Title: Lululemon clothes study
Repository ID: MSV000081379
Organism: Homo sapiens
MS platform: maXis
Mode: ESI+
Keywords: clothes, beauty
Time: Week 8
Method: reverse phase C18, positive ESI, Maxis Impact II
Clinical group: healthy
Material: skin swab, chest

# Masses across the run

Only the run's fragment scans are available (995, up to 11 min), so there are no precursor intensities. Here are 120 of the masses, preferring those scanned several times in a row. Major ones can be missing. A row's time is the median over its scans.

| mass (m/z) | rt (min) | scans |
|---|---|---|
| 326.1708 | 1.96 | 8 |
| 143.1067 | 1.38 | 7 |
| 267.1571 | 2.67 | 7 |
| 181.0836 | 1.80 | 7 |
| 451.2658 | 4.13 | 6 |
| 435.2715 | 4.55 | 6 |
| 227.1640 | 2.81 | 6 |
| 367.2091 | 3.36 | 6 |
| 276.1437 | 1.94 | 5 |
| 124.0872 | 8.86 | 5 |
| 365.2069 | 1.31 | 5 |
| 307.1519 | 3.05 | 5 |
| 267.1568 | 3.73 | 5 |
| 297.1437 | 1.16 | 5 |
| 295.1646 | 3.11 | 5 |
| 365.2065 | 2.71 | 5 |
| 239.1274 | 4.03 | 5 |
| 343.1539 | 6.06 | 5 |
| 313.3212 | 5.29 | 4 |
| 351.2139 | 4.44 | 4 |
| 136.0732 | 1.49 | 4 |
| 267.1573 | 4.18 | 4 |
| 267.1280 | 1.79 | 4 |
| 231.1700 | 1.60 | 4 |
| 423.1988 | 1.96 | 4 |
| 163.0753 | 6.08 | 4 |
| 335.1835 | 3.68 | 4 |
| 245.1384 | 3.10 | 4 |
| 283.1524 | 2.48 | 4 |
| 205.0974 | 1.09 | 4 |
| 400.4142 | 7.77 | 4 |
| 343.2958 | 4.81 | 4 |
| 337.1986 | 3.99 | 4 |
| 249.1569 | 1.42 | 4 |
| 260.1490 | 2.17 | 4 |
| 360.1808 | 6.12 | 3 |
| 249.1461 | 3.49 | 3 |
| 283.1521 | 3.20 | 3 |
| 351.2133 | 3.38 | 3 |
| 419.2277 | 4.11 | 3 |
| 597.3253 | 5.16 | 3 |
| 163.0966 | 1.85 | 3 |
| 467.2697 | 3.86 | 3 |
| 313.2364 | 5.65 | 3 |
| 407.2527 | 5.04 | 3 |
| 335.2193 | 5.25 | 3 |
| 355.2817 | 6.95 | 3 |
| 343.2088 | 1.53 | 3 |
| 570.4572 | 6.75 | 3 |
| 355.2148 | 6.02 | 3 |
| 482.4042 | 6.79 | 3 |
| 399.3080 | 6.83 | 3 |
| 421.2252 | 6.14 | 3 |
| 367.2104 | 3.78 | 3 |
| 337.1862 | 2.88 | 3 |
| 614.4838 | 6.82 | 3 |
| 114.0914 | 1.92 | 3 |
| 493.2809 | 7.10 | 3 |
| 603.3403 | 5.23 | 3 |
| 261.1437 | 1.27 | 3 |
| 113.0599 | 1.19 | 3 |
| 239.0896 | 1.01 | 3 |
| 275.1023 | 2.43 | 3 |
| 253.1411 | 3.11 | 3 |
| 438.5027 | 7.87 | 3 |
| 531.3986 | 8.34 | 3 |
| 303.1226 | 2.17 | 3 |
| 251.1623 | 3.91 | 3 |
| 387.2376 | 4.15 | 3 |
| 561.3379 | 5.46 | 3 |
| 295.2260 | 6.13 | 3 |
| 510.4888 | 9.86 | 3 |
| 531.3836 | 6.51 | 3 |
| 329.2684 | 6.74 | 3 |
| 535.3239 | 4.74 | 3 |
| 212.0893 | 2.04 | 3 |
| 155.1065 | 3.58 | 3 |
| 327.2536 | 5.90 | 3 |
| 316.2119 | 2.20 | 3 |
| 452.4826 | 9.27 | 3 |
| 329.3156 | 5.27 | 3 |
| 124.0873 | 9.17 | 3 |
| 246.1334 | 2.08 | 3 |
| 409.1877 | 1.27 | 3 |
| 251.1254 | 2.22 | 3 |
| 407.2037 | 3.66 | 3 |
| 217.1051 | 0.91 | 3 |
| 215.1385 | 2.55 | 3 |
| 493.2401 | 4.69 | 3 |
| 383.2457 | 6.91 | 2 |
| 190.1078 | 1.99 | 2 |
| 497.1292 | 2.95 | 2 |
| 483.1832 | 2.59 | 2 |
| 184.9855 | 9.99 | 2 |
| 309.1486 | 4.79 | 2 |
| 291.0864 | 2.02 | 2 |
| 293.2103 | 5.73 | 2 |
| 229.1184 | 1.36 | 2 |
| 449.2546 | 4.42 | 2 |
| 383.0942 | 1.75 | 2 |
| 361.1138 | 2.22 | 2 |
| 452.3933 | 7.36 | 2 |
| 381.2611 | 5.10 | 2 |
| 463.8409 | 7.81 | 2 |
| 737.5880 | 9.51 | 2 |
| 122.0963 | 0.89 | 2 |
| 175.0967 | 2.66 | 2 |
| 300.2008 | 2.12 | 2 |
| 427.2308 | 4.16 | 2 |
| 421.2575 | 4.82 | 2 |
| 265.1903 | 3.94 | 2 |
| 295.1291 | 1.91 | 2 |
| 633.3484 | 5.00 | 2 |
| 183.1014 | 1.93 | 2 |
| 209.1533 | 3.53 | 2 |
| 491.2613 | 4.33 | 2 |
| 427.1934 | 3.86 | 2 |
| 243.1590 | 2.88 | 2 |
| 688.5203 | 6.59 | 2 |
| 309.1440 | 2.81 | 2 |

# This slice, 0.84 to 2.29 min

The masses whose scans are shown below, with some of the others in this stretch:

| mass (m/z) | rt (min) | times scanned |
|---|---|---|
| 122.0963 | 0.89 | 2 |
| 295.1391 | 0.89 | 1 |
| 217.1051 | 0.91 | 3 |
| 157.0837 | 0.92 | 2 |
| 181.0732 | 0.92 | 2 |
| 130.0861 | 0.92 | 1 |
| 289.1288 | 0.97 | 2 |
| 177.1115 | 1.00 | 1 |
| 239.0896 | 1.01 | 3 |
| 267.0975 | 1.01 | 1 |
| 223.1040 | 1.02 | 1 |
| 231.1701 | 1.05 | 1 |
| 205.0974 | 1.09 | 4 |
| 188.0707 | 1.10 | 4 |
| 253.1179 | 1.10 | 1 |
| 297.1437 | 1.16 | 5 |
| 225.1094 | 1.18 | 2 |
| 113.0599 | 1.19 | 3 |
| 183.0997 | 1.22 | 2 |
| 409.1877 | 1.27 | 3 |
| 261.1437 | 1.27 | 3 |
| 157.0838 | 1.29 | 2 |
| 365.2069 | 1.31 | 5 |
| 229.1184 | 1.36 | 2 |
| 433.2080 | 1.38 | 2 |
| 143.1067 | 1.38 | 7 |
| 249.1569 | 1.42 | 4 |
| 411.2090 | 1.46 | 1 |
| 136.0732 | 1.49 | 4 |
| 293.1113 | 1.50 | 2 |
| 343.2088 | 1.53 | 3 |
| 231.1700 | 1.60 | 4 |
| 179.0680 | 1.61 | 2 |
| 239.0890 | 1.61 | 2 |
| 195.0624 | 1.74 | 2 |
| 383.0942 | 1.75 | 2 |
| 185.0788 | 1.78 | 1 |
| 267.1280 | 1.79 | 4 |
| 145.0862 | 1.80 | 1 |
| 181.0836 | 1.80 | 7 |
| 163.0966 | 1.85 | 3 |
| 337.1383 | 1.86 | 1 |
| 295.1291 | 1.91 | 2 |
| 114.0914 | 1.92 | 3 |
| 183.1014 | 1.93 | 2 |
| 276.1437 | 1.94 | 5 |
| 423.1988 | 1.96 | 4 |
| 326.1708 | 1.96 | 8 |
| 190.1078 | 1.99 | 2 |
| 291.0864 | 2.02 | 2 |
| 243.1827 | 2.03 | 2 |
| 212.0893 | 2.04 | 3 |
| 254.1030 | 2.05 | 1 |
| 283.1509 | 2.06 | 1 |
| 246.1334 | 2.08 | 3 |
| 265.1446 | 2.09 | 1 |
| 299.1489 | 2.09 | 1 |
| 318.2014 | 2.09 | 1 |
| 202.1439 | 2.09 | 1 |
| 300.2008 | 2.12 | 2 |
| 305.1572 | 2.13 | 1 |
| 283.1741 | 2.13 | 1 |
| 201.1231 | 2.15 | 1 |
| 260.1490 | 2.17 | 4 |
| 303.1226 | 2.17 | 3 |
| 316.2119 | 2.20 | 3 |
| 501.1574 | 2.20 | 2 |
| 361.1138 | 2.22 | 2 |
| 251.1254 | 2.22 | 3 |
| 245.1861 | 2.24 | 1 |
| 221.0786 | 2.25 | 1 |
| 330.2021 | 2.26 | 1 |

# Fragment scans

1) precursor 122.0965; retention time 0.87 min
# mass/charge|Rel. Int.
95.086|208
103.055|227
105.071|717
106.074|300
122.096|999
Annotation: Fragments: 105.071 C8H9+, 95.086 C7H11+. Ion formula C8H12N+; adduct and structure open.

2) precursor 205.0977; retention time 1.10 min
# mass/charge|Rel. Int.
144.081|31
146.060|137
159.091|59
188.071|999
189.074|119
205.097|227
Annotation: [M+H]+, C11H12N2O2, NC(Cc1c[nH]c2ccccc12)C(=O)O, Tryptophan [level 2] Alternative with the same formula: O=C(O)CNCc1c[nH]c2ccccc12.

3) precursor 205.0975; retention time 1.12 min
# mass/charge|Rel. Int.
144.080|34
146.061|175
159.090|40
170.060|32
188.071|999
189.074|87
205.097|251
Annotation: Fragment formulas: 188.071 C11H10NO2+, 170.060 C11H8NO+, 159.090 C10H11N2+, 146.061 C9H8NO+, 144.080 C10H10N+. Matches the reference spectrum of Tryptophan. Formula C11H12N2O2, ion [M+H]+, structure NC(Cc1c[nH]c2ccccc12)C(=O)O. Ambiguous: O=C(O)CNCc1c[nH]c2ccccc12 fits too.

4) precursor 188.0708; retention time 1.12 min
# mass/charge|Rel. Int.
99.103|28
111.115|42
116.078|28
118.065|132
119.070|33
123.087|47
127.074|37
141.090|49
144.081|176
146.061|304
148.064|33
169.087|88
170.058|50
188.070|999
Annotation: Appears at about the same time as scan 2, and together they fit one molecule, C11H12N2O2, as [M+H]+ there and [M+H-NH3]+ here. So this ion is probably C11H10NO2+.

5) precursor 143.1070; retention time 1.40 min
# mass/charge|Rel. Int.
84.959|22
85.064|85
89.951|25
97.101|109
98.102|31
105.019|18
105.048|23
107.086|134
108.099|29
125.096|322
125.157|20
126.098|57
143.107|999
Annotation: Fragments: 125.096 C8H13O+, 107.086 C8H11+, 97.101 C7H13+, 85.064 C5H9O+. Likely formula C8H14O2 ([M+H]+, ion C8H15O2+).
Structure candidates for C8H14O2 [M+H]+, most likely first:
- CCCC1CCCC(=O)O1, p=0.24
- gamma-Octanolactone, CCCCC1CCC(=O)O1, p=0.12
- something else, p=0.64

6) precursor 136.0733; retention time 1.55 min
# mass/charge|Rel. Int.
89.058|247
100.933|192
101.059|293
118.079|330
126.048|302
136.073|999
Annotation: Tentative composition C6H11NNaO+. This scan alone may not settle the call. Much of the strong signal is not assigned to this ion.

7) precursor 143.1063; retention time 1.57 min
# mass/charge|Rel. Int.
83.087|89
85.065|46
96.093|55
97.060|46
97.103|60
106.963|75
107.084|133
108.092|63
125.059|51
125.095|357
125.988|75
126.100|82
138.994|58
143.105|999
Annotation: Fragment formulas: 125.095 C8H13O+, 107.084 C8H11+, 97.103 C7H13+, 83.087 C6H11+. Likely formula C8H14O2 ([M+H]+, ion C8H15O2+).
Structure candidates for C8H14O2 [M+H]+, most likely first:
- CCCC1CCCC(=O)O1, p=0.29
- gamma-Octanolactone, CCCCC1CCC(=O)O1, p=0.09
- 6,7-dimethyloxepan-2-one, CC1CCCC(=O)OC1C, p=0.08
- something else, p=0.54

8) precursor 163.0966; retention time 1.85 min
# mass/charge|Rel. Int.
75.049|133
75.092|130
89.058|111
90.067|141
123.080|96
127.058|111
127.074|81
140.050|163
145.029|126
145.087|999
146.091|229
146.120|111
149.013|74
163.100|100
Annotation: Losses from the precursor: H2O to 145.087. Assigned ions: 145.087 C7H13O3+, 127.074 C7H11O2+. Likely formula C7H14O4 ([M+H]+, ion C7H15O4+).
Structure candidates for C7H14O4 [M+H]+, most likely first:
- 1-butyrylglycerol, CCCC(=O)OCC(O)CO, p=0.39
- something else, p=0.61

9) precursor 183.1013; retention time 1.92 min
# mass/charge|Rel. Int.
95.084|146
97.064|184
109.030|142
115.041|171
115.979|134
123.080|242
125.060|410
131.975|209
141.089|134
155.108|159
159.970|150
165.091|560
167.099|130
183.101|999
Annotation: Losses from the precursor: H2O to 165.091, CO to 155.108, C2H4O2 to 123.080. Assigned ions: 165.091 C10H13O2+, 125.060 C7H9O2+. Likely formula C10H14O3 ([M+H]+, ion C10H15O3+).

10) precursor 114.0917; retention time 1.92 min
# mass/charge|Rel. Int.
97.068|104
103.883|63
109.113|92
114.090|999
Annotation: Tentative composition C6H12NO+.

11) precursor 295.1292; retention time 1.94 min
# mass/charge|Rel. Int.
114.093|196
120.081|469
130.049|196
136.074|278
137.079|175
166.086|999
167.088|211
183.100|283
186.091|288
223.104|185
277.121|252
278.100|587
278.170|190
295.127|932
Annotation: Losses from the precursor: H2O to 277.121, C5H7NO3 to 166.086. Fragment formulas: 278.100 C14H16NO5+, 186.091 C12H12NO+, 166.086 C9H12NO2+, 120.081 C8H10N+. [M+H]+ of C14H18N2O5; best candidate, uncertain: Glutamylphenylalanine, NC(CCC(=O)NC(Cc1ccccc1)C(=O)O)C(=O)O. Likely class: Carboxylic acids and derivatives.
Structure candidates for C14H18N2O5 [M+H]+, most likely first:
- Glutamylphenylalanine, NC(CCC(=O)NC(Cc1ccccc1)C(=O)O)C(=O)O, p=0.62
- something else, p=0.38

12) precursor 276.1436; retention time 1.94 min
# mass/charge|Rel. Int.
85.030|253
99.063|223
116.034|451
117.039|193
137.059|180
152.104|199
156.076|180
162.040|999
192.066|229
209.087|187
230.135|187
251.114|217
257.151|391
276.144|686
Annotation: Small ions: 116.034 C4H6NO3+, 85.030 C4H5O2+.

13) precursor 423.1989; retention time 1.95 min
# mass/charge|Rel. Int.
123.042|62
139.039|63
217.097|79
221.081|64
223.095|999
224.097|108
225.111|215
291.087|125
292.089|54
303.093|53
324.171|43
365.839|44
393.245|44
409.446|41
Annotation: Assigned ions: 291.087 C13H16NaO6+, 139.039 C7H7O3+. Tentative composition C20H32NaO8+.

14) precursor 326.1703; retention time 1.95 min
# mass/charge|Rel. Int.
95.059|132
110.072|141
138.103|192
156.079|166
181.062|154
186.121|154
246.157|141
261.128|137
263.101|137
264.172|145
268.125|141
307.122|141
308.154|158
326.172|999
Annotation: Tentative composition C15H24N3O5+. This scan alone may not settle the call.
Structure candidates for C15H23N3O5 [M+H]+, most likely first:
- O=C(O)CCCCCCCC(=O)NC(Cc1cnc[nH]1)C(=O)O (in silico), p=0.13
- something else, p=0.87

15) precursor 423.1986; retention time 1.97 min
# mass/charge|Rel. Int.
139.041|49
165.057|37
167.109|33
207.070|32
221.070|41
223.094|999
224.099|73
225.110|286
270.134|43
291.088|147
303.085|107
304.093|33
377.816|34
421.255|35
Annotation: Assigned product ions: 223.094 C10H16NaO4+, 139.041 C7H7O3+. Tentative composition C20H32NaO8+.

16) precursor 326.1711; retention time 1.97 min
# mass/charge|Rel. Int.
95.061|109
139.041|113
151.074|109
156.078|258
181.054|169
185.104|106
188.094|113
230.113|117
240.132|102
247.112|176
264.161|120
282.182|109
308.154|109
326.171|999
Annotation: Losses from the precursor: CO2 to 282.182. Tentative composition C15H24N3O5+. This scan alone may not settle the call.
Structure candidates for C15H23N3O5 [M+H]+, most likely first:
- O=C(O)CCCCCCCC(=O)NC(Cc1cnc[nH]1)C(=O)O (in silico), p=0.13
- something else, p=0.87

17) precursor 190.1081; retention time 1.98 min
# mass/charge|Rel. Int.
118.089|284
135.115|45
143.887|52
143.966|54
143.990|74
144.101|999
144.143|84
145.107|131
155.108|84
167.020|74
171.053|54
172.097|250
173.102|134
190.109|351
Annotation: Losses from the precursor: H2O to 172.097. Ion formula C8H16NO4+; adduct and structure open. Likely class: Carboxylic acids and derivatives. This scan alone may not settle the call.

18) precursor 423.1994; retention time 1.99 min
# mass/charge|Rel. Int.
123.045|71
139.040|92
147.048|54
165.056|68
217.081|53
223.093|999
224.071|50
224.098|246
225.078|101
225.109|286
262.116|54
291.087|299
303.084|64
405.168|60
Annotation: Fragments: 291.087 C13H16NaO6+, 225.109 C10H18NaO4+, 223.093 C10H16NaO4+. Tentative composition C20H32NaO8+.

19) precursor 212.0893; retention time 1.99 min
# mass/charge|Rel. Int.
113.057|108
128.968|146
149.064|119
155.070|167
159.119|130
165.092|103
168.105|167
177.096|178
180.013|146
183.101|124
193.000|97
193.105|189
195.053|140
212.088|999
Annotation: Ion formula C8H15NNaO4+; adduct and structure open. Another ion of the same compound would help confirm this.

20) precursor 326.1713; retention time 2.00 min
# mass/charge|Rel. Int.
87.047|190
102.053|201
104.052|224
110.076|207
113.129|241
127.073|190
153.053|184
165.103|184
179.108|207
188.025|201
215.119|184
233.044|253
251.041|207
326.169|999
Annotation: Tentative composition C15H24N3O5+. This scan alone may not settle the call.

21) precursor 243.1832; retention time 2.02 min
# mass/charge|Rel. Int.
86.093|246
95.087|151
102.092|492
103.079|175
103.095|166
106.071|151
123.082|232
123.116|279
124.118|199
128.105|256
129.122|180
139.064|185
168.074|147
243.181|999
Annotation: Small ions: 95.087 C7H11+.

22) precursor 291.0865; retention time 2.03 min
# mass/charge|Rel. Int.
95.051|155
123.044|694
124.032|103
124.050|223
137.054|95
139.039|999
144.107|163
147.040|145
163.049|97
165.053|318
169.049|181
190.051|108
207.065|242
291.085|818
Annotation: Ion formula C15H15O6+; adduct and structure open.
Structure candidates for C15H14O6 [M+H]+, most likely first:
- epicatechin, Oc1cc(O)c2c(c1)OC(c1ccc(O)c(O)c1)C(O)C2, p=0.24
- 2-(2,3-dihydroxyphenyl)-3,4-dihydro-2H-chromene-3,5,7-triol, Oc1cc(O)c2c(c1)OC(c1cccc(O)c1O)C(O)C2, p=0.08
- O=C1C=CC(C2Oc3cc(O)cc(O)c3CC2O)CC1=O, p=0.04
- Mesquitol, Oc1ccc(C2Oc3c(ccc(O)c3O)CC2O)cc1O, p=0.03
- something else, p=0.61

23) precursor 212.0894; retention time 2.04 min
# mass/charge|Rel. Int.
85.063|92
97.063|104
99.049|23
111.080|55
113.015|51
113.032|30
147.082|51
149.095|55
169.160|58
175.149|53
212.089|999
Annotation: Tentative composition C8H15NNaO4+. Another ion of the same compound would help confirm this.

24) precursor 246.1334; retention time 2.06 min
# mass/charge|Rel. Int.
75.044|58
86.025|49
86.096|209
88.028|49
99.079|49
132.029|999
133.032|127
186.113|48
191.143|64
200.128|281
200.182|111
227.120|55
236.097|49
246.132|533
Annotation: Losses from the precursor: CH2O2 to 200.128. Peaks explained: 200.128 C10H18NO3+, 132.029 C4H6NO4+, 99.079 C6H11O+, 86.096 C5H12N+, 86.025 C3H4NO2+, 75.044 C3H7O2+. Likely formula C11H19NO5 ([M+H]+, ion C11H20NO5+).
Structure candidates for C11H19NO5 [M+H]+, most likely first:
- 2-(4-carboxybutanoylamino)-4-methylpentanoic acid, CC(C)CC(NC(=O)CCCC(=O)O)C(=O)O, p=0.13
- 2-(1,4-dioxane-2-carbonylamino)-3-methylpentanoic acid, CCC(C)C(NC(=O)C1COCCO1)C(=O)O, p=0.03
- something else, p=0.84

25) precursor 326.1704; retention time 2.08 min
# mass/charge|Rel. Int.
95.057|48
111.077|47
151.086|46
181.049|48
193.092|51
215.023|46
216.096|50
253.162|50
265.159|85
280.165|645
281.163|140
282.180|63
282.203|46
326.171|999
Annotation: Losses from the precursor: CH2O2 to 280.165. Likely formula C15H23N3O5 ([M+H]+, ion C15H24N3O5+). This scan alone may not settle the call.
Structure candidates for C15H23N3O5 [M+H]+, most likely first:
- O=C(O)CCCCCCCC(=O)NC(Cc1cnc[nH]1)C(=O)O (in silico), p=0.14
- something else, p=0.86

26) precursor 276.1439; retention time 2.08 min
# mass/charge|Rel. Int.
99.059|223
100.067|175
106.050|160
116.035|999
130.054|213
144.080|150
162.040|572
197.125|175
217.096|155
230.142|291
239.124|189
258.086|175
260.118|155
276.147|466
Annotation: Not annotated.

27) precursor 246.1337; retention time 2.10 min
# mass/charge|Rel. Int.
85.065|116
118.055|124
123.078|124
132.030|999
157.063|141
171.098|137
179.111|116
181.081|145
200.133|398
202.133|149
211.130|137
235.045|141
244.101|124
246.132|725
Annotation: Tentative composition C11H20NO5+. This scan alone may not settle the call.

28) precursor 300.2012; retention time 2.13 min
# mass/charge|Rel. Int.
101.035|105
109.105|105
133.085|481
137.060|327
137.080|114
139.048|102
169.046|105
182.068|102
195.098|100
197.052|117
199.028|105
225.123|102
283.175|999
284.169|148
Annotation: Losses from the precursor: NH3 to 283.175. [M+NH4]+ of C12H26O7, probably Hexaethylene glycol, OCCOCCOCCOCCOCCOCCO. This scan alone may not settle the call.
Structure candidates for C12H26O7 [M+NH4]+, most likely first:
- Hexaethylene glycol, OCCOCCOCCOCCOCCOCCO, p=0.86
- something else, p=0.14

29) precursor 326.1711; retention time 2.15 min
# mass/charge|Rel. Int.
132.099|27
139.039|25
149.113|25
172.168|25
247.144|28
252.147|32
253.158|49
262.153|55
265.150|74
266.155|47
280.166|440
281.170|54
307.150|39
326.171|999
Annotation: Losses from the precursor: CH2O2 to 280.166. Likely formula C15H23N3O5 ([M+H]+, ion C15H24N3O5+). This scan alone may not settle the call.
Structure candidates for C15H23N3O5 [M+H]+, most likely first:
- O=C(O)CCCCCCCC(=O)NC(Cc1cnc[nH]1)C(=O)O (in silico), p=0.14
- something else, p=0.86

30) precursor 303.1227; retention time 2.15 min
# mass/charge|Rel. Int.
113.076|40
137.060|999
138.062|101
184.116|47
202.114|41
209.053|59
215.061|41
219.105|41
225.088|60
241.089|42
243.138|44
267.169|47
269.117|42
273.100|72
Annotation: Tentative composition C17H19O5+.

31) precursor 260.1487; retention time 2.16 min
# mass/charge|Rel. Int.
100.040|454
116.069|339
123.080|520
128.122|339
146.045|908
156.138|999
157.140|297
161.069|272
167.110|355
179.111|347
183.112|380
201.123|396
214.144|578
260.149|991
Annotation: Losses from the precursor: CH2O2 to 214.144. Tentative composition C12H22NO5+. This scan alone may not settle the call.

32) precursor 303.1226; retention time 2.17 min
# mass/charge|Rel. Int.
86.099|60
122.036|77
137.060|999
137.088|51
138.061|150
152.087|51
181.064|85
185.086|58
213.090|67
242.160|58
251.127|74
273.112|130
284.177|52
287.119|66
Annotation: Losses from the precursor: CH2O to 273.112. Fragments: 273.112 C16H17O4+, 213.090 C14H13O2+, 181.064 C13H9O+, 137.060 C8H9O2+. Tentative composition C17H19O5+.

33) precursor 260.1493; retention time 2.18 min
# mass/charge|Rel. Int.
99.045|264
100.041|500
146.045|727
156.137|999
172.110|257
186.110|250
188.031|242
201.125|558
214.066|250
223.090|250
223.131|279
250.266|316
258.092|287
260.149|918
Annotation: Tentative composition C12H22NO5+. This scan alone may not settle the call. Much of the strong signal is not assigned to this ion.

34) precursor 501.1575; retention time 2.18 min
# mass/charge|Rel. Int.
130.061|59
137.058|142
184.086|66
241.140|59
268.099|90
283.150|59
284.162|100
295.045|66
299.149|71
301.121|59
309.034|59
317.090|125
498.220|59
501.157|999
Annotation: [M+Na]+ of C20H30O13; a weak lead is Kelampayoside A, COc1cc(OC2OC(COC3OCC(O)(CO)C3O)C(O)C(O)C2O)cc(OC)c1OC or something close to it. Another ion of the same compound would help confirm this.

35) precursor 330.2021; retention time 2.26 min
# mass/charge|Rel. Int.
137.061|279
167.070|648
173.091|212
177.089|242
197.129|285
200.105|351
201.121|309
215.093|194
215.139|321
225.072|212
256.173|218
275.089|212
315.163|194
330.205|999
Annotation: Ranked ion formulas (unconfirmed): C15H28N3O5+, score 0.11.

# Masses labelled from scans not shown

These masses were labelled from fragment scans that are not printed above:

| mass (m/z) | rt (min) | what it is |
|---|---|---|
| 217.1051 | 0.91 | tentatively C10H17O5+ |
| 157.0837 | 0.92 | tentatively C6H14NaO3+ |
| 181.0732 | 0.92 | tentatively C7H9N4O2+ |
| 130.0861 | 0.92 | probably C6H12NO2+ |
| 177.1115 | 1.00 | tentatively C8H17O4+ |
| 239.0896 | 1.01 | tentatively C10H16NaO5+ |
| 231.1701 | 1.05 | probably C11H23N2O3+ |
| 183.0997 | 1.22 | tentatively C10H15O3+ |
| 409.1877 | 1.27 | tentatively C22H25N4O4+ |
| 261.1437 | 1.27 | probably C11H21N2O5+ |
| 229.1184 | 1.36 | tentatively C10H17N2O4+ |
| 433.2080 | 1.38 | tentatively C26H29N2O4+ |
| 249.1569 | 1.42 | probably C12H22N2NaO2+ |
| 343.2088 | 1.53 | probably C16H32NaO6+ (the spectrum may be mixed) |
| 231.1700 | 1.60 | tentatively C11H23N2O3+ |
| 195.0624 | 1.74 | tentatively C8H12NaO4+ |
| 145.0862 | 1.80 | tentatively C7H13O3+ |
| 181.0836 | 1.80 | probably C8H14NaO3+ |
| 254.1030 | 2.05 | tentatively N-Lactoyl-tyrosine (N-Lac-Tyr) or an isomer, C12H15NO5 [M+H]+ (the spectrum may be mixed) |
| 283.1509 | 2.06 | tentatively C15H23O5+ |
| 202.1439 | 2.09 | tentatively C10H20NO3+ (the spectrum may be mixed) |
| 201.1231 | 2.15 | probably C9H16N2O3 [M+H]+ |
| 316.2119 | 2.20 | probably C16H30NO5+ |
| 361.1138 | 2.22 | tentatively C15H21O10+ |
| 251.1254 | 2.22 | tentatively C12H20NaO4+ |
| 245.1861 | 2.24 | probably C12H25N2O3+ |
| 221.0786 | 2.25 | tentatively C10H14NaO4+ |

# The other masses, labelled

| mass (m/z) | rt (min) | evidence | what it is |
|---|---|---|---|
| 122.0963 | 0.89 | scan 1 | C8H12N+ |
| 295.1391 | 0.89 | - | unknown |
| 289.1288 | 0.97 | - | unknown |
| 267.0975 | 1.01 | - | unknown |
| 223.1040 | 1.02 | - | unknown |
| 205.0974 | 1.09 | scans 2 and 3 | putatively Tryptophan or an isomer, C11H12N2O2 [M+H]+ |
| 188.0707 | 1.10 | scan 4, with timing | probably [M+H-NH3]+ of the molecule that gives 205.0974 (putatively Tryptophan or an isomer) |
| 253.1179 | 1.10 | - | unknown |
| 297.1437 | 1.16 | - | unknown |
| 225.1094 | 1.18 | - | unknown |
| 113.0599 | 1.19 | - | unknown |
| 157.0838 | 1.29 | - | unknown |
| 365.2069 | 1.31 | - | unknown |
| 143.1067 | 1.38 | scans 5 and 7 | probably C8H14O2 [M+H]+ |
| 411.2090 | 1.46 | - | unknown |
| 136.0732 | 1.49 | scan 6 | tentatively C6H11NNaO+ (the spectrum may be mixed) |
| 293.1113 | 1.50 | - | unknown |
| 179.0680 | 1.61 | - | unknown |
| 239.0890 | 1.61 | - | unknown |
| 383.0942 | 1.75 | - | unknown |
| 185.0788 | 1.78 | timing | probably [M+Na]+ of the molecule that gives 163.0966 (C7H14O4) |
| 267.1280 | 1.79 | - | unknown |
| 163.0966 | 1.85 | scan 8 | probably C7H14O4 [M+H]+ |
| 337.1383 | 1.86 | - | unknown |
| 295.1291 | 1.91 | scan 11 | tentatively Glutamylphenylalanine, C14H18N2O5 [M+H]+ |
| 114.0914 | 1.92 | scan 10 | tentatively C6H12NO+ |
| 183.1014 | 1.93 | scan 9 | probably C10H14O3 [M+H]+ |
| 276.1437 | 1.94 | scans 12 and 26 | unknown |
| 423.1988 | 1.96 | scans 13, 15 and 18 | tentatively C20H32NaO8+ |
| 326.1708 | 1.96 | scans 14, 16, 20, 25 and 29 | probably C15H23N3O5 [M+H]+ |
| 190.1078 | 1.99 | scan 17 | probably C8H16NO4+ |
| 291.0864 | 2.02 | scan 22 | C15H15O6+ |
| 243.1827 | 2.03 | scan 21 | unknown |
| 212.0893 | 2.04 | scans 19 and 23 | probably C8H15NNaO4+ |
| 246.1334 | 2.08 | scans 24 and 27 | probably C11H19NO5 [M+H]+ |
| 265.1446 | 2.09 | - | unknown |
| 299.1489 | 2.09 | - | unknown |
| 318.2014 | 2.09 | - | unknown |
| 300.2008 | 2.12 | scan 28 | likely Hexaethylene glycol, C12H26O7 [M+NH4]+, usually a lab contaminant |
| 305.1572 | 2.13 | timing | probably [M+Na]+ of the molecule that gives 300.2008 (likely Hexaethylene glycol), usually a lab contaminant |
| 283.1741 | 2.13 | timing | probably [M+H]+ of the molecule that gives 300.2008 (likely Hexaethylene glycol), usually a lab contaminant |
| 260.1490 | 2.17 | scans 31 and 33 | tentatively C12H22NO5+ |
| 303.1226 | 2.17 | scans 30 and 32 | tentatively C17H19O5+ |
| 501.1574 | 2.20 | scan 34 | tentatively Kelampayoside A or an isomer, C20H30O13 [M+Na]+ |
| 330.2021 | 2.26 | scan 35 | unknown |

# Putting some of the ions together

- At 1.09 min, 2 masses probably come from one molecule, putatively Tryptophan or an isomer (C11H12N2O2): 205.0974 [M+H]+ and 188.0707 [M+H-NH3]+.
- At 1.85 min, 2 masses probably come from one molecule, C7H14O4: 163.0966 [M+H]+ and 185.0788 [M+Na]+.
- At 2.12 min, 3 masses probably come from one molecule, likely Hexaethylene glycol (C12H26O7), usually a lab contaminant: 300.2008 [M+NH4]+, 283.1741 [M+H]+ and 305.1572 [M+Na]+.